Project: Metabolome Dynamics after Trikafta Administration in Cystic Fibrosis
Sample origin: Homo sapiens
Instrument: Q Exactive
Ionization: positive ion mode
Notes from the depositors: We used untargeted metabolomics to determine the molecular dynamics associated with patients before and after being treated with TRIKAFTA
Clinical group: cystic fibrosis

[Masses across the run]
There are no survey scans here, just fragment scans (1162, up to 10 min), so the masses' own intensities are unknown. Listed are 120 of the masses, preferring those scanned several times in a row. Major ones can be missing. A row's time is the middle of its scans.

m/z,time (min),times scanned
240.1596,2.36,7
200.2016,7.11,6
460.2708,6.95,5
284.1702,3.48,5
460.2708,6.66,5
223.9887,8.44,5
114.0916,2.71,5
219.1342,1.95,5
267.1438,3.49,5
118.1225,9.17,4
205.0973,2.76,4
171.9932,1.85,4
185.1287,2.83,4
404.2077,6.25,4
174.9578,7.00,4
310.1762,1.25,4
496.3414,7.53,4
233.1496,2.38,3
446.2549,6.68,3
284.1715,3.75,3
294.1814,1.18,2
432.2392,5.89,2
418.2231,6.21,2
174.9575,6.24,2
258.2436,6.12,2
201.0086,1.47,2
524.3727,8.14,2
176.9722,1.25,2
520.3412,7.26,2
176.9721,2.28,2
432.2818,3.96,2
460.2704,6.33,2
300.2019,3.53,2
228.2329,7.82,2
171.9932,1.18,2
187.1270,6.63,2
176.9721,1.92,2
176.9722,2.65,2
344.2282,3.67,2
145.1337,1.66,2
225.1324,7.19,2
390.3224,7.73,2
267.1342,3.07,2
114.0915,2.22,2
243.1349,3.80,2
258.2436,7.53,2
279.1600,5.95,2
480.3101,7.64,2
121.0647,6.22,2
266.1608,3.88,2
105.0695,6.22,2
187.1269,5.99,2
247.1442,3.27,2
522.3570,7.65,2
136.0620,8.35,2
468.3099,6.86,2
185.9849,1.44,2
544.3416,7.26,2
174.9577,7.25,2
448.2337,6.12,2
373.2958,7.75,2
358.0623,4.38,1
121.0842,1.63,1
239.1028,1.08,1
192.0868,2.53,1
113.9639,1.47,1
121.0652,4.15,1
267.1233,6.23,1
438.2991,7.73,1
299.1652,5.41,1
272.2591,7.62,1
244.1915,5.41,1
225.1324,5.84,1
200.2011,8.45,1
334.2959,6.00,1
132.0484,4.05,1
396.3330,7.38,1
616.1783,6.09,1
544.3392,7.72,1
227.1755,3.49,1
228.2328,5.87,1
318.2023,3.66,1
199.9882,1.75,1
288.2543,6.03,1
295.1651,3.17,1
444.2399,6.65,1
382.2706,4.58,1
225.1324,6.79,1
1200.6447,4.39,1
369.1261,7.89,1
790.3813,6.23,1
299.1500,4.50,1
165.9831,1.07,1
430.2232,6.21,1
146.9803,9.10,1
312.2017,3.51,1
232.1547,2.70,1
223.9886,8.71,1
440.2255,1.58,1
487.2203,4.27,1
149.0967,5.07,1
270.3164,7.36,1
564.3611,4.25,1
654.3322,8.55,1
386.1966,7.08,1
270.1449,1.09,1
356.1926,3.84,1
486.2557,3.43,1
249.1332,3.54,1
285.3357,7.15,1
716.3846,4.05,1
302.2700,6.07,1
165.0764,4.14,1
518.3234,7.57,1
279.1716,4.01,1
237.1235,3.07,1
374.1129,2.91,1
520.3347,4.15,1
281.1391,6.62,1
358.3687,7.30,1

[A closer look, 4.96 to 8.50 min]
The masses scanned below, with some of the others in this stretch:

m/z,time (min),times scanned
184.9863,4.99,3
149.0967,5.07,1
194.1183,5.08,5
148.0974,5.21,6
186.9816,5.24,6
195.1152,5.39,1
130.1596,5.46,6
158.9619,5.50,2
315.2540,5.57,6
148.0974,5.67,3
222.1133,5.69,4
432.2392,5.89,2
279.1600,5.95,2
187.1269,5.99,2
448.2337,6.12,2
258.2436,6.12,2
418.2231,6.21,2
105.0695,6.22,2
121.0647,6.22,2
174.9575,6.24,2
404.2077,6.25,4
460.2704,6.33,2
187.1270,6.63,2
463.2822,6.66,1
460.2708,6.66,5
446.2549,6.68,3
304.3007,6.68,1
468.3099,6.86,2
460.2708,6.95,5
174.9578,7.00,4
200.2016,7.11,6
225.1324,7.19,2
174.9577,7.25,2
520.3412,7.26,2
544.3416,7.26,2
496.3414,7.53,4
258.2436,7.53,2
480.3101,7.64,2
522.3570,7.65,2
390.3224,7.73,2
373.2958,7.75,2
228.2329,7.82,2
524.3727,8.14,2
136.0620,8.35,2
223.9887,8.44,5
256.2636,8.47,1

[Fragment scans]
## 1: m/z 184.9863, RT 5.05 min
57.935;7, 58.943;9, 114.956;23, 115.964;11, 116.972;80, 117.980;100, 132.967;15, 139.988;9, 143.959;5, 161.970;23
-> Reads as inorganic or metal-containing ion.

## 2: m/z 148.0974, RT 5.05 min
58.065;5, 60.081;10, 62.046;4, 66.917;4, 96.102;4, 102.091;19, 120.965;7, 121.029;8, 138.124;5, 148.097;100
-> Ion formula C6H14NO3+; adduct and structure open. This scan alone may not settle the call.
Annotated peaks: 148.097 C6H14NO3+ precursor; 102.091 C5H12NO+ loss of CH2O2; 60.081 C3H10N+ loss of C3H4O3; 58.065 C3H8N+ loss of C3H6O3

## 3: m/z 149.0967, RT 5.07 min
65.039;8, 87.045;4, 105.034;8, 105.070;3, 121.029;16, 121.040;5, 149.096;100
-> Ion formula probably C10H13O+.

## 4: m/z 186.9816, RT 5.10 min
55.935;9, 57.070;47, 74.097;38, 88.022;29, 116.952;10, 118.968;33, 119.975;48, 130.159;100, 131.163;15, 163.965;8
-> Reads as inorganic or metal-containing ion. This scan alone may not settle the call.

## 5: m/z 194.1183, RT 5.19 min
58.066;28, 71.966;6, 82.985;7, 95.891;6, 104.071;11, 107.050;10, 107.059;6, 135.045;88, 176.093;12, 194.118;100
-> [M]+ of C11H16NO2; best candidate, uncertain: (4-carboxyphenyl)methyl-trimethylazanium, C[N+](C)(C)Cc1ccc(C(=O)O)cc1.
Structure candidates for C11H16NO2 [M]+, most likely first: (4-carboxyphenyl)methyl-trimethylazanium, C[N+](C)(C)Cc1ccc(C(=O)O)cc1: 0.55; (3-carboxyphenyl)methyl-trimethylazanium, C[N+](C)(C)Cc1cccc(C(=O)O)c1: 0.06; not listed: 0.39
Annotated peaks: 194.118 C11H16NO2+ precursor; 135.045 C8H7O2+ loss of C3H9N; 107.050 C7H7O+ loss of C4H9NO; 104.071 C4H10NO2+ loss of C7H6; 58.066 C3H8N+

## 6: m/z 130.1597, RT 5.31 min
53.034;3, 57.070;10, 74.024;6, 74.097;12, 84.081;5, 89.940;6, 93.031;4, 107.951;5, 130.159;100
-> Ion formula C8H20N+; adduct and structure open.

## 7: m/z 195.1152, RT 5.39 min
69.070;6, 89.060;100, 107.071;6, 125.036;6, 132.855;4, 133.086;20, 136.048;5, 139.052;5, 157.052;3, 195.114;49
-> Ion formula probably C8H20O3P+. This scan alone may not settle the call.

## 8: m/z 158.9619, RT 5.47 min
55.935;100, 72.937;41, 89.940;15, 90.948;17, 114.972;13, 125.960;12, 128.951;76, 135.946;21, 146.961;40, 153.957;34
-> Reads as salt cluster ion.

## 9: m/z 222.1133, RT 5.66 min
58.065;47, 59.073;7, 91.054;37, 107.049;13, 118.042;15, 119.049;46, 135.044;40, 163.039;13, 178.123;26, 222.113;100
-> Ion formula C12H16NO3+; adduct and structure open.
Annotated peaks: 222.113 C12H16NO3+ precursor; 178.123 C11H16NO+ loss of CO2; 163.039 C9H7O3+ loss of C3H9N; 135.044 C8H7O2+ loss of C4H9NO; 119.049 C8H7O+; 118.042 C8H6O+•; 107.049 C7H7O+; 91.054 C7H7+; 58.065 C3H8N+

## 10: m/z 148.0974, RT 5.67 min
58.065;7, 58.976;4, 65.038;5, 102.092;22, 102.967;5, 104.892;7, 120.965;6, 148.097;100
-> Ion formula C6H14NO3+; adduct and structure open.
Annotated peaks: 148.097 C6H14NO3+ precursor; 102.092 C5H12NO+ loss of CH2O2; 65.038 C5H5+; 58.065 C3H8N+ loss of C3H6O3

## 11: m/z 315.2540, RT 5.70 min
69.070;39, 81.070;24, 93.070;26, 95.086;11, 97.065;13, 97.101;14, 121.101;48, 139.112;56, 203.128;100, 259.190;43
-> [M+H]+, C18H34O4, CCCCOC(=O)CCCCCCCCC(=O)OCCCC, Dibutyl sebacate [level 2]. Class: Lipids and lipid-like molecules > Fatty Acyls.
Annotated peaks: 259.190 C14H27O4+ from *OC(=O)CCCCCCCCC(=O)OCCCC; 203.128 C10H19O4+; 139.112 C9H15O+; 121.101 C9H13+; 97.101 C7H13+; 97.065 C6H9O+; 95.086 C7H11+; 93.070 C7H9+; 81.070 C6H9+; 69.070 C5H9+

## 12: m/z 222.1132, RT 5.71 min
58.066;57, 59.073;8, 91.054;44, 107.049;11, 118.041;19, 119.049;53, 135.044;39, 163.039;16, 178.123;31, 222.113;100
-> Ion formula C12H16NO3+; adduct and structure open.
Annotated peaks: 222.113 C12H16NO3+ precursor; 178.123 C11H16NO+ loss of CO2; 163.039 C9H7O3+ loss of C3H9N; 135.044 C8H7O2+ loss of C4H9NO; 119.049 C8H7O+; 118.041 C8H6O+•; 107.049 C7H7O+; 91.054 C7H7+; 58.066 C3H8N+

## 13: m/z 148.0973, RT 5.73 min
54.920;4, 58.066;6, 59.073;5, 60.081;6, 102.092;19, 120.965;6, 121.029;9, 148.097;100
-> Ion formula C6H14NO3+; adduct and structure open.
Annotated peaks: 148.097 C6H14NO3+ precursor; 102.092 C5H12NO+ loss of CH2O2; 60.081 C3H10N+ loss of C3H4O3; 58.066 C3H8N+ loss of C3H6O3

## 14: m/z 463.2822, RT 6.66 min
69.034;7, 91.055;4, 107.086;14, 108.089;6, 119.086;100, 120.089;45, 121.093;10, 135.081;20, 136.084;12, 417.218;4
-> Ion formula C25H39N2O6+; adduct and structure open. Another ion of the same compound would help confirm this.
Annotated peaks: 135.081 C9H11O+; 119.086 C9H11+; 107.086 C8H11+; 91.055 C7H7+; 69.034 C4H5O+

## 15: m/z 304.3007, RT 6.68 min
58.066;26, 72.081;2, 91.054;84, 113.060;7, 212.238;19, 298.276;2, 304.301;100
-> Ion formula C21H38N+; adduct and structure open. Likely class: Benzene and substituted derivatives.
Annotated peaks: 304.301 C21H38N+ precursor; 212.238 C14H30N+ loss of C7H8; 91.054 C7H7+; 58.066 C3H8N+

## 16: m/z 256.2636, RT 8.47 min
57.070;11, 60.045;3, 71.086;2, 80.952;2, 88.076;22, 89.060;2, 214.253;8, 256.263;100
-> C16H34NO+; most likely C16H33NO as [M+H]+. No structure assigned.
Structure candidates for C16H33NO [M+H]+, most likely first: 4-Dodecylmorpholine, CCCCCCCCCCCCN1CCOCC1: 0.11; 4-(9,9-dimethyldecyl)morpholine, CC(C)(C)CCCCCCCCN1CCOCC1: 0.03; not listed: 0.86
Annotated peaks: 256.263 C16H34NO+ precursor; 214.253 C14H32N+ loss of C2H2O; 88.076 C4H10NO+; 71.086 C5H11+; 60.045 C2H6NO+; 57.070 C4H9+

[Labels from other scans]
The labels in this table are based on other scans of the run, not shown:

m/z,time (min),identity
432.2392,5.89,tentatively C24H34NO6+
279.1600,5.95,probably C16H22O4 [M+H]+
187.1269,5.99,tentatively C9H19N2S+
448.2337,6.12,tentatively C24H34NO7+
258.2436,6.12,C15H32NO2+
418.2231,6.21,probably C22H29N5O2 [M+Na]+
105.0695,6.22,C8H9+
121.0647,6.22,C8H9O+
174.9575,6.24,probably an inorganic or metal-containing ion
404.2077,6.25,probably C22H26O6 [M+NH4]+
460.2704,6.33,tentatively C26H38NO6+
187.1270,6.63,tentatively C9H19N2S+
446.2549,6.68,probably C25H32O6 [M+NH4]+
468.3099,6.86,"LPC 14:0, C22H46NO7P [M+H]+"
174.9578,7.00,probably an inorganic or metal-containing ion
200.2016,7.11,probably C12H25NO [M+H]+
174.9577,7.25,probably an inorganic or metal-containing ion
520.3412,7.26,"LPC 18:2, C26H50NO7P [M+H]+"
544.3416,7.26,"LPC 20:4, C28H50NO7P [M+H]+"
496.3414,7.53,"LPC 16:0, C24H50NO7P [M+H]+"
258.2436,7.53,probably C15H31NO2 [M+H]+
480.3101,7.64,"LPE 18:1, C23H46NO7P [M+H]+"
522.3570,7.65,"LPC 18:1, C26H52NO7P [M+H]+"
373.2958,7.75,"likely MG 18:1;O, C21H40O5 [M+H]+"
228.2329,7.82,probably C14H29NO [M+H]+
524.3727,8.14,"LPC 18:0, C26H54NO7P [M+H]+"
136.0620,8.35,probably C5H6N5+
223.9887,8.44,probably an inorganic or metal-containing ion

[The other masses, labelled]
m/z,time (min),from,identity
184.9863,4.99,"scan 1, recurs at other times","probably an inorganic or metal-containing ion (perhaps background, or a peak's tail)"
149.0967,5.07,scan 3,tentatively C10H13O+
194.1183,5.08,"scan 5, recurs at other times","tentatively (4-carboxyphenyl)methyl-trimethylazanium, C11H16NO2 [M]+, usually a lab contaminant (perhaps background, or a peak's tail)"
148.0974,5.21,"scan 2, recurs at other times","probably C6H14NO3+ (perhaps background, or a peak's tail)"
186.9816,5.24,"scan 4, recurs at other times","probably an inorganic or metal-containing ion (perhaps background, or a peak's tail)"
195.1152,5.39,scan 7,tentatively C8H20O3P+
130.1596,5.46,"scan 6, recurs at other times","probably C8H20N+ (perhaps background, or a peak's tail)"
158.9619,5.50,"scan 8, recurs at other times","probably a salt cluster ion (perhaps background, or a peak's tail)"
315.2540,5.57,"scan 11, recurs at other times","putatively Dibutyl sebacate, C18H34O4 [M+H]+, usually a lab contaminant (perhaps background, or a peak's tail)"
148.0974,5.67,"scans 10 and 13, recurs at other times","C6H14NO3+ (perhaps background, or a peak's tail)"
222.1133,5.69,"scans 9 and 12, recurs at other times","C12H16NO3+ (perhaps background, or a peak's tail)"
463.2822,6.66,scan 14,probably C25H39N2O6+
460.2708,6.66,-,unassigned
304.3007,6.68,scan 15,C21H38N+
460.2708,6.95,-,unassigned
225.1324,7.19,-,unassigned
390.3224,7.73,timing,probably [M+NH4]+ of the molecule that gives 373.2958 (likely MG 18:1;O)
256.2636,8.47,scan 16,probably C16H33NO [M+H]+

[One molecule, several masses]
- At 7.75 min, 2 masses probably come from one molecule, likely MG 18:1;O (C21H40O5): 373.2958 [M+H]+ and 390.3224 [M+NH4]+.